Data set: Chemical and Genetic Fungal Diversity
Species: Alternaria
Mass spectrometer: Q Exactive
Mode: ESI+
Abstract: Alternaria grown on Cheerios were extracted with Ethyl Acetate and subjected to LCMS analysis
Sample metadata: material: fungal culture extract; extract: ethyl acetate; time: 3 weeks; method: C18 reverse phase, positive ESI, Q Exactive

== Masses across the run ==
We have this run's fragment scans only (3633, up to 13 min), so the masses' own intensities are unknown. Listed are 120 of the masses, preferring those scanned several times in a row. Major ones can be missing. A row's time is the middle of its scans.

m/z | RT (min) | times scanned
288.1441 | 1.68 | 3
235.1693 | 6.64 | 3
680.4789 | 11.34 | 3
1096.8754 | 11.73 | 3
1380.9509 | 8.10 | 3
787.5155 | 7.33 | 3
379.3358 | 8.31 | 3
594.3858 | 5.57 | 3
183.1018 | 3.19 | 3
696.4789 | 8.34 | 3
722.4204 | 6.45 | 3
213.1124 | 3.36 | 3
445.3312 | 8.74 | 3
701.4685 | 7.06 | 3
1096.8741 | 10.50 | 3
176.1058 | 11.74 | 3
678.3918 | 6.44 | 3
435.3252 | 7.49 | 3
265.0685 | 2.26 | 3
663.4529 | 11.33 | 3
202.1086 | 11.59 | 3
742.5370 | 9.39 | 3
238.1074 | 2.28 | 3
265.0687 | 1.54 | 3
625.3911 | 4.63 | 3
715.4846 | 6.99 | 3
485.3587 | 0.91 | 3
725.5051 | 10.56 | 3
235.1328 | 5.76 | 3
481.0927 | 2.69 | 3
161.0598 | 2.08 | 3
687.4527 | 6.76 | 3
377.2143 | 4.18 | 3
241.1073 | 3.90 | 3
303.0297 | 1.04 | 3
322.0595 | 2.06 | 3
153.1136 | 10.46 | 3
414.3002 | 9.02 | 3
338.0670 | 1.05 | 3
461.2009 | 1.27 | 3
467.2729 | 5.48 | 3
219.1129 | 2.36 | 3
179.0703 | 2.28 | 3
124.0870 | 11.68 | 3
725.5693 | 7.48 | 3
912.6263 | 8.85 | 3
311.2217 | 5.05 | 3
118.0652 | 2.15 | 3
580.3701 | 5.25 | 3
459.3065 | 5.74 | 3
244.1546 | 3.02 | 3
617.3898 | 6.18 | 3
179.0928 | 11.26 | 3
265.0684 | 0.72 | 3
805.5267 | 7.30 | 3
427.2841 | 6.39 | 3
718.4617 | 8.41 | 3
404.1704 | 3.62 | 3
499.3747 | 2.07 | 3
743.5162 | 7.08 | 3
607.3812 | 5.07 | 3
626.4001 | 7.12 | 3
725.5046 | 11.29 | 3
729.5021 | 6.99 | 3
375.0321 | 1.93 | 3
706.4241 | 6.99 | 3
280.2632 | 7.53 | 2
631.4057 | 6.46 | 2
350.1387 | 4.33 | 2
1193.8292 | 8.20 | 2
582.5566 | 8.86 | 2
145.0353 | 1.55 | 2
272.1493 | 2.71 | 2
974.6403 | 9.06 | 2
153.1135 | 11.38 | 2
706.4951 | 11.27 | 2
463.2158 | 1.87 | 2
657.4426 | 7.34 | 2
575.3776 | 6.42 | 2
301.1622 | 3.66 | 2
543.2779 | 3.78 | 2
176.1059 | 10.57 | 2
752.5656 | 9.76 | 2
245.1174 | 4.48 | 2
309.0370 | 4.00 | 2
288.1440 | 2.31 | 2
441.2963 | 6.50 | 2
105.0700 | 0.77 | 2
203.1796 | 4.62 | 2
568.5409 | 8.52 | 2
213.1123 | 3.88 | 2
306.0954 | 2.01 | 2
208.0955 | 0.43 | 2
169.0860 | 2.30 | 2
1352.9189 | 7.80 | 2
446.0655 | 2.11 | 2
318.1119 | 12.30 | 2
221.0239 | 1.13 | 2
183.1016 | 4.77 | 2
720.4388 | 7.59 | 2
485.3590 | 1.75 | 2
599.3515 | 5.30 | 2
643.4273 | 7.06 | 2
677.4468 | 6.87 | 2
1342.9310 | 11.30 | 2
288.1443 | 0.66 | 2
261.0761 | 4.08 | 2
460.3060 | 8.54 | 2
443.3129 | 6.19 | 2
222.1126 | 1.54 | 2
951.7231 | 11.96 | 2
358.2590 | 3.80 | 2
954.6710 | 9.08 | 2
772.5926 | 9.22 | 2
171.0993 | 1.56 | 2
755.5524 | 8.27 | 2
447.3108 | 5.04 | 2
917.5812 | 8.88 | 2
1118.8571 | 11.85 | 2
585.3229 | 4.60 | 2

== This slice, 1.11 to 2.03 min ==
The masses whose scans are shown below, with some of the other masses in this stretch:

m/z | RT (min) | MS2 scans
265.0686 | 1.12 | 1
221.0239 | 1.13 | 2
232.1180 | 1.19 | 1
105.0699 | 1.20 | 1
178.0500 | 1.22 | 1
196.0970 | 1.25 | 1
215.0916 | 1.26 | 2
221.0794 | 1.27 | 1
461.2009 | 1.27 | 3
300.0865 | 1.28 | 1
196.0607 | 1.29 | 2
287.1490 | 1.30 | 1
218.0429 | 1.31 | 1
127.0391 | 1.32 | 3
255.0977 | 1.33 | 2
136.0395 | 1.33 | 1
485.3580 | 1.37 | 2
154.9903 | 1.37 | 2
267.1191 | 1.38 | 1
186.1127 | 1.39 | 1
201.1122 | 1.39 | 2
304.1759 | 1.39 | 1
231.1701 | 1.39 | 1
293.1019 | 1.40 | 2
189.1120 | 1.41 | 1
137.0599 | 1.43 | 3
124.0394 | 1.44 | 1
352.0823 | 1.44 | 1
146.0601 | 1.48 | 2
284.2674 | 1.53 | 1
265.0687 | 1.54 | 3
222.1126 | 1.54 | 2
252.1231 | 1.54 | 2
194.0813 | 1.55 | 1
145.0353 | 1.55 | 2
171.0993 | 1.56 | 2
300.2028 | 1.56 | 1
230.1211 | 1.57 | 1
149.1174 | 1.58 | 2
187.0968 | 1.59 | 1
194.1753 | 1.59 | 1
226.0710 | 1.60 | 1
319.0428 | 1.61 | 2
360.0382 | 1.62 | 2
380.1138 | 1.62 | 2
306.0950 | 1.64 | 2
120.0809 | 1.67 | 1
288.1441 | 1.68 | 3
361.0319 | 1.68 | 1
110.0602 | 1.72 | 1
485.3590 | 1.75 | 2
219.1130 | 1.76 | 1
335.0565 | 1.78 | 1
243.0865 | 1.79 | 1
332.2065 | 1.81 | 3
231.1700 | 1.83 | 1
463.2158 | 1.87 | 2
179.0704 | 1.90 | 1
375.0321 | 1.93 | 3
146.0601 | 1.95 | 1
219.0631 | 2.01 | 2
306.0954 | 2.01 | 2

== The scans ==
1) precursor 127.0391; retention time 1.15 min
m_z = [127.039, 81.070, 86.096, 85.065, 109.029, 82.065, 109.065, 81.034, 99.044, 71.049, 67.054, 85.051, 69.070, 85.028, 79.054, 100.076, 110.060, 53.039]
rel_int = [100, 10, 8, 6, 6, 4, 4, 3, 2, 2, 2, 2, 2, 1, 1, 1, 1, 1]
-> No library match. No confident formula. Precursor loses H2O to 109.029, CO to 99.044, C2H2O to 85.028, CH2O2 to 81.034. By mass alone: 109.029 C6H5O2+, 99.044 C5H7O2+, 85.028 C4H5O2+, 81.034 C5H5O+, 79.054 C6H7+, 71.049 C4H7O+, 67.054 C5H7+, 53.039 C4H5+.

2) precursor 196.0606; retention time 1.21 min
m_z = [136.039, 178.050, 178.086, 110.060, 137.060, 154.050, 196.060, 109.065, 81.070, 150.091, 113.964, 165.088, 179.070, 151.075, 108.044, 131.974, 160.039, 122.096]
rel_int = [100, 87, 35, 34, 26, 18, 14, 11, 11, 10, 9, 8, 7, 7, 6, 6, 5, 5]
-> C9H10NO4+; most likely C9H9NO4 as [M+H]+. No structure assigned. Confidence 0.99.
Peak formulas, by exact mass:
  81.070 C6H9+
  108.044 C6H6NO+ loss of C3H4O3
  109.065 C7H9O+ loss of C2HNO3
  110.060 C6H8NO+ loss of C3H2O3
  136.039 C7H6NO2+ loss of C2H4O2
  137.060 C8H9O2+ loss of CHNO2
  154.050 C7H8NO3+ loss of C2H2O
  160.039 C9H6NO2+ loss of 2 H2O
  178.050 C9H8NO3+ loss of H2O
  196.060 precursor

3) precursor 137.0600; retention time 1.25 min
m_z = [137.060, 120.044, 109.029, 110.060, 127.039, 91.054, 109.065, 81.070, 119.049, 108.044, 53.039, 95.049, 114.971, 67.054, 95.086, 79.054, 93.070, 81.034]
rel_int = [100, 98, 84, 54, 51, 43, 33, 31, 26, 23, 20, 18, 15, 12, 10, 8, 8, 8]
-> The ion is C8H9O2+. Confidence 1.00.
Peak formulas, by exact mass:
  53.039 C4H5+ loss of C4H4O2
  67.054 C5H7+ loss of C3H2O2
  79.054 C6H7+ loss of C2H2O2
  81.034 C5H5O+ loss of C3H4O
  81.070 C6H9+ loss of C2O2
  91.054 C7H7+ loss of CH2O2
  93.070 C7H9+ loss of CO2
  95.049 C6H7O+ loss of C2H2O
  109.029 C6H5O2+ loss of C2H4
  109.065 C7H9O+ loss of CO
  119.049 C8H7O+ loss of H2O
  137.060 precursor

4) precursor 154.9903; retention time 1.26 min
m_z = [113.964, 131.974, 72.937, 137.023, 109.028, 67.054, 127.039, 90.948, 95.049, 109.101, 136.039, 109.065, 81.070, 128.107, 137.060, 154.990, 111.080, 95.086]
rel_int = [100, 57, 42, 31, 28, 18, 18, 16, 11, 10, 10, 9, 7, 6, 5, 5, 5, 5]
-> Probably not a sample metabolite as such: iron adduct ion, FeC4H7N2O+. Confidence 0.93.

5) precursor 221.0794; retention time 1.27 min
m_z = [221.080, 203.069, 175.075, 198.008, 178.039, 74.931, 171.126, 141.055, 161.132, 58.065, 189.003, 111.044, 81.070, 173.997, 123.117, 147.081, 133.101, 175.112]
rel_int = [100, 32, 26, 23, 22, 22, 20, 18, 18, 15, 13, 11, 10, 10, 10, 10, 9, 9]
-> Ion formula probably C10H14NaO4+. Another ion of the same compound would help confirm this.

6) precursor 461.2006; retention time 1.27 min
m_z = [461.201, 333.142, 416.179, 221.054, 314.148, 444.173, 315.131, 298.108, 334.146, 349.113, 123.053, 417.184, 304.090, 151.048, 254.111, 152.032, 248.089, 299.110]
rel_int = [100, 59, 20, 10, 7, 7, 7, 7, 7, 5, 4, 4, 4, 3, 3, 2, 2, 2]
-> C20H30N4NaO7+; most likely C20H30N4O7 as [M+Na]+. No structure assigned. Confidence 0.99. Likely class: Carboxylic acids and derivatives.
Peak formulas, by exact mass:
  123.053 C4H8N2NaO+
  151.048 C5H8N2NaO2+
  221.054 C8H10N2NaO4+
  254.111 C9H17N3NaO4+
  298.108 C17H16NO4+
  304.090 C12H15N3NaO5+
  314.148 C15H21N3NaO3+
  349.113 C13H18N4NaO6+
  416.179 C19H27N3NaO6+ loss of CH3NO
  444.173 C20H27N3NaO7+ loss of NH3
  461.201 precursor

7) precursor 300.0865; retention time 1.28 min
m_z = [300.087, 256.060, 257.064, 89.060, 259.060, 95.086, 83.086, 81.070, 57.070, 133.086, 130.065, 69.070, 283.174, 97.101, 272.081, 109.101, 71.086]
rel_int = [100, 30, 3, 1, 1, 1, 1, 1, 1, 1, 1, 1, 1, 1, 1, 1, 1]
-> Ion formula probably C16H14NO5+. Another ion of the same compound would help confirm this. Confidence 0.70.
Peak formulas, by exact mass:
  256.060 C14H10NO4+ loss of C2H4O
  259.060 C14H11O5+ loss of C2H3N
  300.087 precursor

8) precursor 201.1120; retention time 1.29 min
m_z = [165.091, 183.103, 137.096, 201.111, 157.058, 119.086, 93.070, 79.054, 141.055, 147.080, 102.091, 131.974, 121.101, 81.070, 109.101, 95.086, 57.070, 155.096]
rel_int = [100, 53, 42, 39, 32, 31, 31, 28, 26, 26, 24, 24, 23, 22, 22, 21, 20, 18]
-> C10H17O4+; most likely C10H16O4 as [M+H]+. No structure assigned. Confidence 0.80.
Peak formulas, by exact mass:
  57.070 C4H9+
  79.054 C6H7+
  81.070 C6H9+
  93.070 C7H9+
  95.086 C7H11+
  109.101 C8H13+ loss of C2H4O4
  119.086 C9H11+
  121.101 C9H13+ loss of CH4O4
  137.096 C9H13O+ loss of CH2O2 + H2O
  141.055 C7H9O3+ loss of C3H8O
  147.080 C10H11O+ loss of 3 H2O
  165.091 C10H13O2+ loss of 2 H2O
  201.111 precursor

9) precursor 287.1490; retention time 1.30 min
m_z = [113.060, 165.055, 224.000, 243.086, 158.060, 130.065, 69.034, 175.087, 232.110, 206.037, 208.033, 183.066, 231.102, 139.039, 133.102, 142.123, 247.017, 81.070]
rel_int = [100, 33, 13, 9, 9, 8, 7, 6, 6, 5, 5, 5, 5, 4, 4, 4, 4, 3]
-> [M+H]+ of C14H22O6; best candidate, uncertain: C=C(C)C(=O)OCCOCCOCCOC(=O)C(=C)C. Confidence 0.65.
Ranked candidates for C14H22O6 [M+H]+:
  C=C(C)C(=O)OCCOCCOCCOC(=O)C(=C)C: 65%
  other: 35%
Peak formulas, by exact mass:
  69.034 C4H5O+
  113.060 C6H9O2+
  133.102 C10H13+
  139.039 C7H7O3+
  183.066 C9H11O4+
  243.086 C11H15O6+ loss of C3H8

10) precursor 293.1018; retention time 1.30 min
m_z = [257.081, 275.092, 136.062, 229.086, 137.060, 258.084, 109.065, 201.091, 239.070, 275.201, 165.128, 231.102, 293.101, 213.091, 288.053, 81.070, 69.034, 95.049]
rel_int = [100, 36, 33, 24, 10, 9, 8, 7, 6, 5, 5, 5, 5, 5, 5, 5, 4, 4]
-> Likely Altenuene, COc1cc(O)c2c(c1)C1=CC(O)C(O)CC1(C)OC2=O (C15H16O6, [M+H]+). Confidence 0.89.
Ranked candidates for C15H16O6 [M+H]+:
  Altenuene, COc1cc(O)c2c(c1)C1=CC(O)C(O)CC1(C)OC2=O: 89%
  other: 11%
Peak formulas, by exact mass:
  81.070 C6H9+
  109.065 C7H9O+
  137.060 C8H9O2+
  201.091 C13H13O2+ loss of C2H4O4
  213.091 C14H13O2+ loss of CH4O4
  229.086 C14H13O3+ loss of CH2O2 + H2O
  231.102 C14H15O3+ loss of CH2O3
  239.070 C15H11O3+ loss of 3 H2O
  257.081 C15H13O4+ loss of 2 H2O
  275.092 C15H15O5+ loss of H2O
  293.101 precursor

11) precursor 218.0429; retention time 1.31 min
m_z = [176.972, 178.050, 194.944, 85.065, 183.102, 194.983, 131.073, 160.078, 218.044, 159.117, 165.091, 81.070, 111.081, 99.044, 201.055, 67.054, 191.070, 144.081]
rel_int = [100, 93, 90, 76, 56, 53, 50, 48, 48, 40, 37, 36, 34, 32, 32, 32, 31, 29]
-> Comes out with scan 2, and the two masses fit one molecule, C9H9NO4, as [M+H]+ there and [M+Na]+ here. The ion is then C9H9NNaO4+.

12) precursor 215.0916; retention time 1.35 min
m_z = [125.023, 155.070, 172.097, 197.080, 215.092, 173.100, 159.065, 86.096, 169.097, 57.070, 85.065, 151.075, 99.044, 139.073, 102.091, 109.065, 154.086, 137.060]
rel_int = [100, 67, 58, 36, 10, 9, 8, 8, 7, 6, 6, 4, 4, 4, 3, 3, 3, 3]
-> C10H15O5+; most likely C10H14O5 as [M+H]+. No structure assigned. Confidence 0.80.
Peak formulas, by exact mass:
  57.070 C4H9+
  85.065 C5H9O+
  99.044 C5H7O2+
  125.023 C6H5O3+ loss of C4H10O2
  151.075 C9H11O2+ loss of CH2O2 + H2O
  155.070 C8H11O3+ loss of C2H4O2
  159.065 C7H11O4+ loss of C3H4O
  197.080 C10H13O4+ loss of H2O
  215.092 precursor

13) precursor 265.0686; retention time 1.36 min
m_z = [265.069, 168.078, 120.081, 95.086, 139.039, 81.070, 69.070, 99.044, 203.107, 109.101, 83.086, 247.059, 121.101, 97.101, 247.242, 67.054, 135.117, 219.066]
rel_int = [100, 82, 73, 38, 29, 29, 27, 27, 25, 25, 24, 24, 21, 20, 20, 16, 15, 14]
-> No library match. No confident formula. Precursor loses H2O to 247.059. By mass alone: 139.039 C7H7O3+, 109.101 C8H13+, 99.044 C5H7O2+, 97.101 C7H13+, 95.086 C7H11+, 83.086 C6H11+, 81.070 C6H9+, 69.070 C5H9+, 67.054 C5H7+.

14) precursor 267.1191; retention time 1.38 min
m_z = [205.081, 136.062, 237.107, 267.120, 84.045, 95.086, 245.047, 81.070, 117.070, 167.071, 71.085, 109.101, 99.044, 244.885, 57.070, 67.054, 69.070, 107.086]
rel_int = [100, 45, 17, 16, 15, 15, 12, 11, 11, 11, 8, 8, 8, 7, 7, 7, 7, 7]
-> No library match. No confident formula. By mass alone: 136.062 C5H6N5+, 117.070 C9H9+, 109.101 C8H13+, 107.086 C8H11+, 99.044 C5H7O2+, 95.086 C7H11+, 84.045 C4H6NO+, 81.070 C6H9+, 71.085 C5H11+, 69.070 C5H9+, 67.054 C5H7+, 57.070 C4H9+. Often a marker: 136.062 (protonated adenine), 84.045 (glutamate or glutamine fragment); isomers are possible.

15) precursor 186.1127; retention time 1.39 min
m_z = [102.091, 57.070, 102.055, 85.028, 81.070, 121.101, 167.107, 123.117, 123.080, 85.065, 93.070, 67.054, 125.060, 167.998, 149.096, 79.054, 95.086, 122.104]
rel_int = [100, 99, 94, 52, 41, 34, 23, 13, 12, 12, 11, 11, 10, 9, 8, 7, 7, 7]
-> C9H16NO3+; most likely C9H15NO3 as [M+H]+. No structure assigned. Confidence 0.83.
Ranked candidates for C9H15NO3 [M+H]+:
  CC(=O)CC(=O)NC(=O)CC(C)C (in silico): 7%
  2-methyl-N-(3-oxobutanoyl)butanamide, CCC(C)C(=O)NC(=O)CC(C)=O: 6%
  N-(3-oxobutanoyl)pentanamide, CCCCC(=O)NC(=O)CC(C)=O: 4%
  other: 83%
Peak formulas, by exact mass:
  57.070 C4H9+
  67.054 C5H7+
  79.054 C6H7+
  81.070 C6H9+
  85.028 C4H5O2+
  85.065 C5H9O+
  93.070 C7H9+ loss of C2H7NO3
  95.086 C7H11+ loss of C2H5NO3
  102.055 C4H8NO2+ loss of C5H8O
  102.091 C5H12NO+ loss of C4H4O2
  123.080 C8H11O+ loss of CH5NO2
  125.060 C7H9O2+ loss of C2H7NO

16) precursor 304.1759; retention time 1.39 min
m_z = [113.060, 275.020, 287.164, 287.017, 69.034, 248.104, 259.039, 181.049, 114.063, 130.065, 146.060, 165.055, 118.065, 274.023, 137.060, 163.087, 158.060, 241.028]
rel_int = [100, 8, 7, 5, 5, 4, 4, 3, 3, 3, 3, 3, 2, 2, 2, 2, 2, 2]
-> Likely C=C(C)C(=O)OCCOCCOCCOC(=O)C(=C)C (C14H22O6, [M+NH4]+). Confidence 0.71.
Ranked candidates for C14H22O6 [M+NH4]+:
  C=C(C)C(=O)OCCOCCOCCOC(=O)C(=C)C: 71%
  other: 29%
Peak formulas, by exact mass:
  69.034 C4H5O+ (*C(=O)C(=C)C)
  113.060 C6H9O2+ (*CCOC(=O)C(=C)C)

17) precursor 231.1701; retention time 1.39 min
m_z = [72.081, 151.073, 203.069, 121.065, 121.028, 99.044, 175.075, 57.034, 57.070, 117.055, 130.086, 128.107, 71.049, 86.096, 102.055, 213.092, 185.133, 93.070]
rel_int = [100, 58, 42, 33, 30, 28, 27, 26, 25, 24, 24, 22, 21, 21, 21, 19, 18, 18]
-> C11H23N2O3+; most likely C11H22N2O3 as [M+H]+. No structure assigned. Confidence 0.92.
Peak formulas, by exact mass:
  57.034 C3H5O+
  57.070 C4H9+
  71.049 C4H7O+
  72.081 C4H10N+
  86.096 C5H12N+
  93.070 C7H9+
  99.044 C5H7O2+
  102.055 C4H8NO2+
  117.055 C5H9O3+
  121.028 C7H5O2+
  121.065 C8H9O+
  128.107 C7H14NO+
  130.086 C6H12NO2+

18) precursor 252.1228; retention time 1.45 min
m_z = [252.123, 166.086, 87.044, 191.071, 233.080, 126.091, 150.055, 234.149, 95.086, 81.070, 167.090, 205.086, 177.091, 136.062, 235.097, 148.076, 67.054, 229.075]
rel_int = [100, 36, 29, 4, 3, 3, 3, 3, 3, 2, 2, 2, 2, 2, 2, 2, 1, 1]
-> The ion is C13H18NO4+. Confidence 0.99.
Peak formulas, by exact mass:
  81.070 C6H9+
  87.044 C4H7O2+
  95.086 C7H11+
  126.091 C7H12NO+
  148.076 C9H10NO+
  150.055 C8H8NO2+
  166.086 C9H12NO2+ loss of C4H6O2
  177.091 C11H13O2+ loss of C2H5NO2
  191.071 C11H11O3+ loss of C2H7NO
  205.086 C12H13O3+ loss of CH5NO
  235.097 C13H15O4+ loss of NH3
  252.123 precursor

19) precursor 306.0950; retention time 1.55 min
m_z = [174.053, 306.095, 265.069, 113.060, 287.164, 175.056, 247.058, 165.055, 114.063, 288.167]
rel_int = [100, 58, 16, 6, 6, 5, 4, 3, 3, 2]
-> Ion formula probably C13H17NNaO6+. Another ion of the same compound would help confirm this. Confidence 0.85.
Peak formulas, by exact mass:
  113.060 C6H9O2+
  174.053 C8H9NNaO2+
  265.069 C11H14NaO6+ loss of C2H3N
  306.095 precursor

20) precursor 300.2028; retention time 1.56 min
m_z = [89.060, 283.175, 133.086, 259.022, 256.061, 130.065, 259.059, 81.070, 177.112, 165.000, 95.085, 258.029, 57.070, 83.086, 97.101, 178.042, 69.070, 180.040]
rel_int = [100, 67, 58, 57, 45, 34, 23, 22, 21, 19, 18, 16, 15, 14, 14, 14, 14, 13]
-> The ion is C12H30NO7+. Confidence 0.99.
Peak formulas, by exact mass:
  57.070 C4H9+
  69.070 C5H9+
  81.070 C6H9+
  83.086 C6H11+
  89.060 C4H9O2+
  95.085 C7H11+
  97.101 C7H13+
  133.086 C6H13O3+
  283.175 C12H27O7+ loss of NH3

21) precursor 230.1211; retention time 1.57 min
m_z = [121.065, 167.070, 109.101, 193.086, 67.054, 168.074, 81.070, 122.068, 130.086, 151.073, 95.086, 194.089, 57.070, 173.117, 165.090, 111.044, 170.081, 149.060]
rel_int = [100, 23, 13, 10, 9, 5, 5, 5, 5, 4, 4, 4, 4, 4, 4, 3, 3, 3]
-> Ion formula probably C11H20NO2S+. Confidence 0.57.
Peak formulas, by exact mass:
  67.054 C5H7+
  81.070 C6H9+
  109.101 C8H13+
  121.065 C8H9O+
  130.086 C6H12NO2+

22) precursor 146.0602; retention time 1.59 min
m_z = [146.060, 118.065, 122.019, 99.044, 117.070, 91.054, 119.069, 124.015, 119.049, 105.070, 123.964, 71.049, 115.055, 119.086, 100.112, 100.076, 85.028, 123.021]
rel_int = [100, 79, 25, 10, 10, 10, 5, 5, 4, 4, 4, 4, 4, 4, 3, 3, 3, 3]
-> The ion is C9H8NO+. Confidence 1.00.
Peak formulas, by exact mass:
  91.054 C7H7+ loss of C2HNO
  118.065 C8H8N+ loss of CO
  119.049 C8H7O+ loss of HCN
  146.060 precursor

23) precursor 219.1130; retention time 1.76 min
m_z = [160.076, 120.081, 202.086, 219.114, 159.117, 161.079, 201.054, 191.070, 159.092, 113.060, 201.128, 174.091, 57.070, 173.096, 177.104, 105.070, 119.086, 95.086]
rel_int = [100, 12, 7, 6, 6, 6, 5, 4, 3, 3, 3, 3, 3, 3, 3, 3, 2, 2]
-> C12H15N2O2+; most likely C12H14N2O2 as [M+H]+. No structure assigned. Confidence 0.89.
Peak formulas, by exact mass:
  120.081 C8H10N+ loss of C4H5NO2
  160.076 C10H10NO+ loss of C2H5NO
  202.086 C12H12NO2+ loss of NH3
  219.114 precursor

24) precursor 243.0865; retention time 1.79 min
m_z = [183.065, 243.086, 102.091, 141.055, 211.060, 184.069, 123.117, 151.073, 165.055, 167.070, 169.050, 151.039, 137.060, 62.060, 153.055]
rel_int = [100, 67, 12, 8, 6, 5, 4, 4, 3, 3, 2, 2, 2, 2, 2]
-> C11H15O6+; most likely C11H14O6 as [M+H]+. No structure assigned. Confidence 0.97. Likely class: Pyrans.
Peak formulas, by exact mass:
  141.055 C7H9O3+
  183.065 C9H11O4+ loss of C2H4O2
  211.060 C10H11O5+ loss of CH4O
  243.086 precursor

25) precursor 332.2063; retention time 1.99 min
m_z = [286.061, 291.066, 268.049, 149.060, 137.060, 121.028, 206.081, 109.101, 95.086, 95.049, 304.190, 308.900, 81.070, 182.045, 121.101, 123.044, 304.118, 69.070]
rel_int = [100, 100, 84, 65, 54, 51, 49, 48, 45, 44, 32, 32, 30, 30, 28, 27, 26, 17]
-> Ion formula probably C16H30NO6+. This scan alone may not settle the call. Confidence 0.78.
Peak formulas, by exact mass:
  69.070 C5H9+
  81.070 C6H9+
  95.049 C6H7O+
  95.086 C7H11+
  109.101 C8H13+
  121.028 C7H5O2+
  121.101 C9H13+
  123.044 C7H7O2+
  137.060 C8H9O2+
  149.060 C9H9O2+
  182.045 C8H8NO4+

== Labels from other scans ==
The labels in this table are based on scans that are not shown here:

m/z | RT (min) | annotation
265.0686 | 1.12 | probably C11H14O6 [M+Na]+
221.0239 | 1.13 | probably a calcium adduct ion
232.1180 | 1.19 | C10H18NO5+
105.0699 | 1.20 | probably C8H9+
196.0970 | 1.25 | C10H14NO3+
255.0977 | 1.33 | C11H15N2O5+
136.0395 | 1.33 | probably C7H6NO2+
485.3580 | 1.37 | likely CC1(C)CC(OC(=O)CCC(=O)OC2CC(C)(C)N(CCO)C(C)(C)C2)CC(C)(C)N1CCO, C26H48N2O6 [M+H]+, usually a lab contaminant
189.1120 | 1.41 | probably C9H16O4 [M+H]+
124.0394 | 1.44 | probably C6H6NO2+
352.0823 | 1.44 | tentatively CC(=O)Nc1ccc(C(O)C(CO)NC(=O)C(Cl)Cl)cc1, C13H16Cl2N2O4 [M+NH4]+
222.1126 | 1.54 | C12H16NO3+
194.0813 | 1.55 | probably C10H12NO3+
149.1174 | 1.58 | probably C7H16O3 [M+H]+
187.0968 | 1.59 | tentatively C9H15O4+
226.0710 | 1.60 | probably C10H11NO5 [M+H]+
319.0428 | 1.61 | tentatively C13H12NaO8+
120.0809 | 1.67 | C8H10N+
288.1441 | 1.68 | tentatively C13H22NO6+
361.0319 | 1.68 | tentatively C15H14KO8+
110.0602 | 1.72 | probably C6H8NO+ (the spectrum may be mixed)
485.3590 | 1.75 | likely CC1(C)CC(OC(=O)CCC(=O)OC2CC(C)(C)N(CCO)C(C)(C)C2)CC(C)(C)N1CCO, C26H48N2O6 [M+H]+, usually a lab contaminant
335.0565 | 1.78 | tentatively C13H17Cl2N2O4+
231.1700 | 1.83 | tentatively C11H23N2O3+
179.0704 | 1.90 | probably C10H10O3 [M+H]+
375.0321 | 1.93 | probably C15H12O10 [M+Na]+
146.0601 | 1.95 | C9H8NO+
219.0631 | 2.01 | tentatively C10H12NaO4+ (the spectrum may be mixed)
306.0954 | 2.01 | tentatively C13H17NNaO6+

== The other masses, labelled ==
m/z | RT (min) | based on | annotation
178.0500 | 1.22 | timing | probably [M+H-H2O]+ of the molecule that gives 196.0607 (C9H9NO4)
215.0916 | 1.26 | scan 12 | probably C10H14O5 [M+H]+
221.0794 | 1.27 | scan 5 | tentatively C10H14NaO4+
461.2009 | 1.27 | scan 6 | probably C20H30N4O7 [M+Na]+
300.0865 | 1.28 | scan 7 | tentatively C16H14NO5+
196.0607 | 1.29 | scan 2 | probably C9H9NO4 [M+H]+
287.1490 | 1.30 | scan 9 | tentatively C=C(C)C(=O)OCCOCCOCCOC(=O)C(=C)C, C14H22O6 [M+H]+, usually a lab contaminant
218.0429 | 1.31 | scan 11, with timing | probably [M+Na]+ of the molecule that gives 196.0607 (C9H9NO4)
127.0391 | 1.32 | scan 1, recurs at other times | unassigned (perhaps background, or a peak's tail)
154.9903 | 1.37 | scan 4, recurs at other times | probably an iron adduct ion (perhaps background, or a peak's tail)
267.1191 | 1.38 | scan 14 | unassigned
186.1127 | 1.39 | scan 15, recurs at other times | probably C9H15NO3 [M+H]+ (perhaps background, or a peak's tail)
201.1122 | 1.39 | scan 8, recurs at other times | probably C10H16O4 [M+H]+ (perhaps background, or a peak's tail)
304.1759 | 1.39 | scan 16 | likely C=C(C)C(=O)OCCOCCOCCOC(=O)C(=C)C, C14H22O6 [M+NH4]+, usually a lab contaminant
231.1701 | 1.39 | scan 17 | probably C11H22N2O3 [M+H]+
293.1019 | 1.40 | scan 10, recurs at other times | likely Altenuene, C15H16O6 [M+H]+ (perhaps background, or a peak's tail)
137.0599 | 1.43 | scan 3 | C8H9O2+
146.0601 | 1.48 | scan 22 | C9H8NO+
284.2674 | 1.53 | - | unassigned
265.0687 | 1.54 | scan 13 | unassigned
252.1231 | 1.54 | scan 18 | C13H18NO4+
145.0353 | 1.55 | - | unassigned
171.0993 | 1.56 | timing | probably [M+Na]+ of the molecule that gives 149.1174 (C7H16O3)
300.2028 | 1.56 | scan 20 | C12H30NO7+
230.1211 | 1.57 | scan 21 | tentatively C11H20NO2S+
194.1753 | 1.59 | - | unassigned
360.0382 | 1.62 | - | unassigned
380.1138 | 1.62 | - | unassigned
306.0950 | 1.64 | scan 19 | tentatively C13H17NNaO6+
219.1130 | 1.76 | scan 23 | probably C12H14N2O2 [M+H]+
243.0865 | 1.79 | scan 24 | probably C11H14O6 [M+H]+
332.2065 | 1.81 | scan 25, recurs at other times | tentatively C16H30NO6+ (perhaps background, or a peak's tail)
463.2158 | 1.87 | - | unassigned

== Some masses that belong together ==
- At 1.29 min, 3 masses probably come from one molecule, C9H9NO4: 196.0607 [M+H]+, 218.0429 [M+Na]+ and 178.0500 [M+H-H2O]+.
- At 1.58 min, 2 masses probably come from one molecule, C7H16O3: 149.1174 [M+H]+ and 171.0993 [M+Na]+.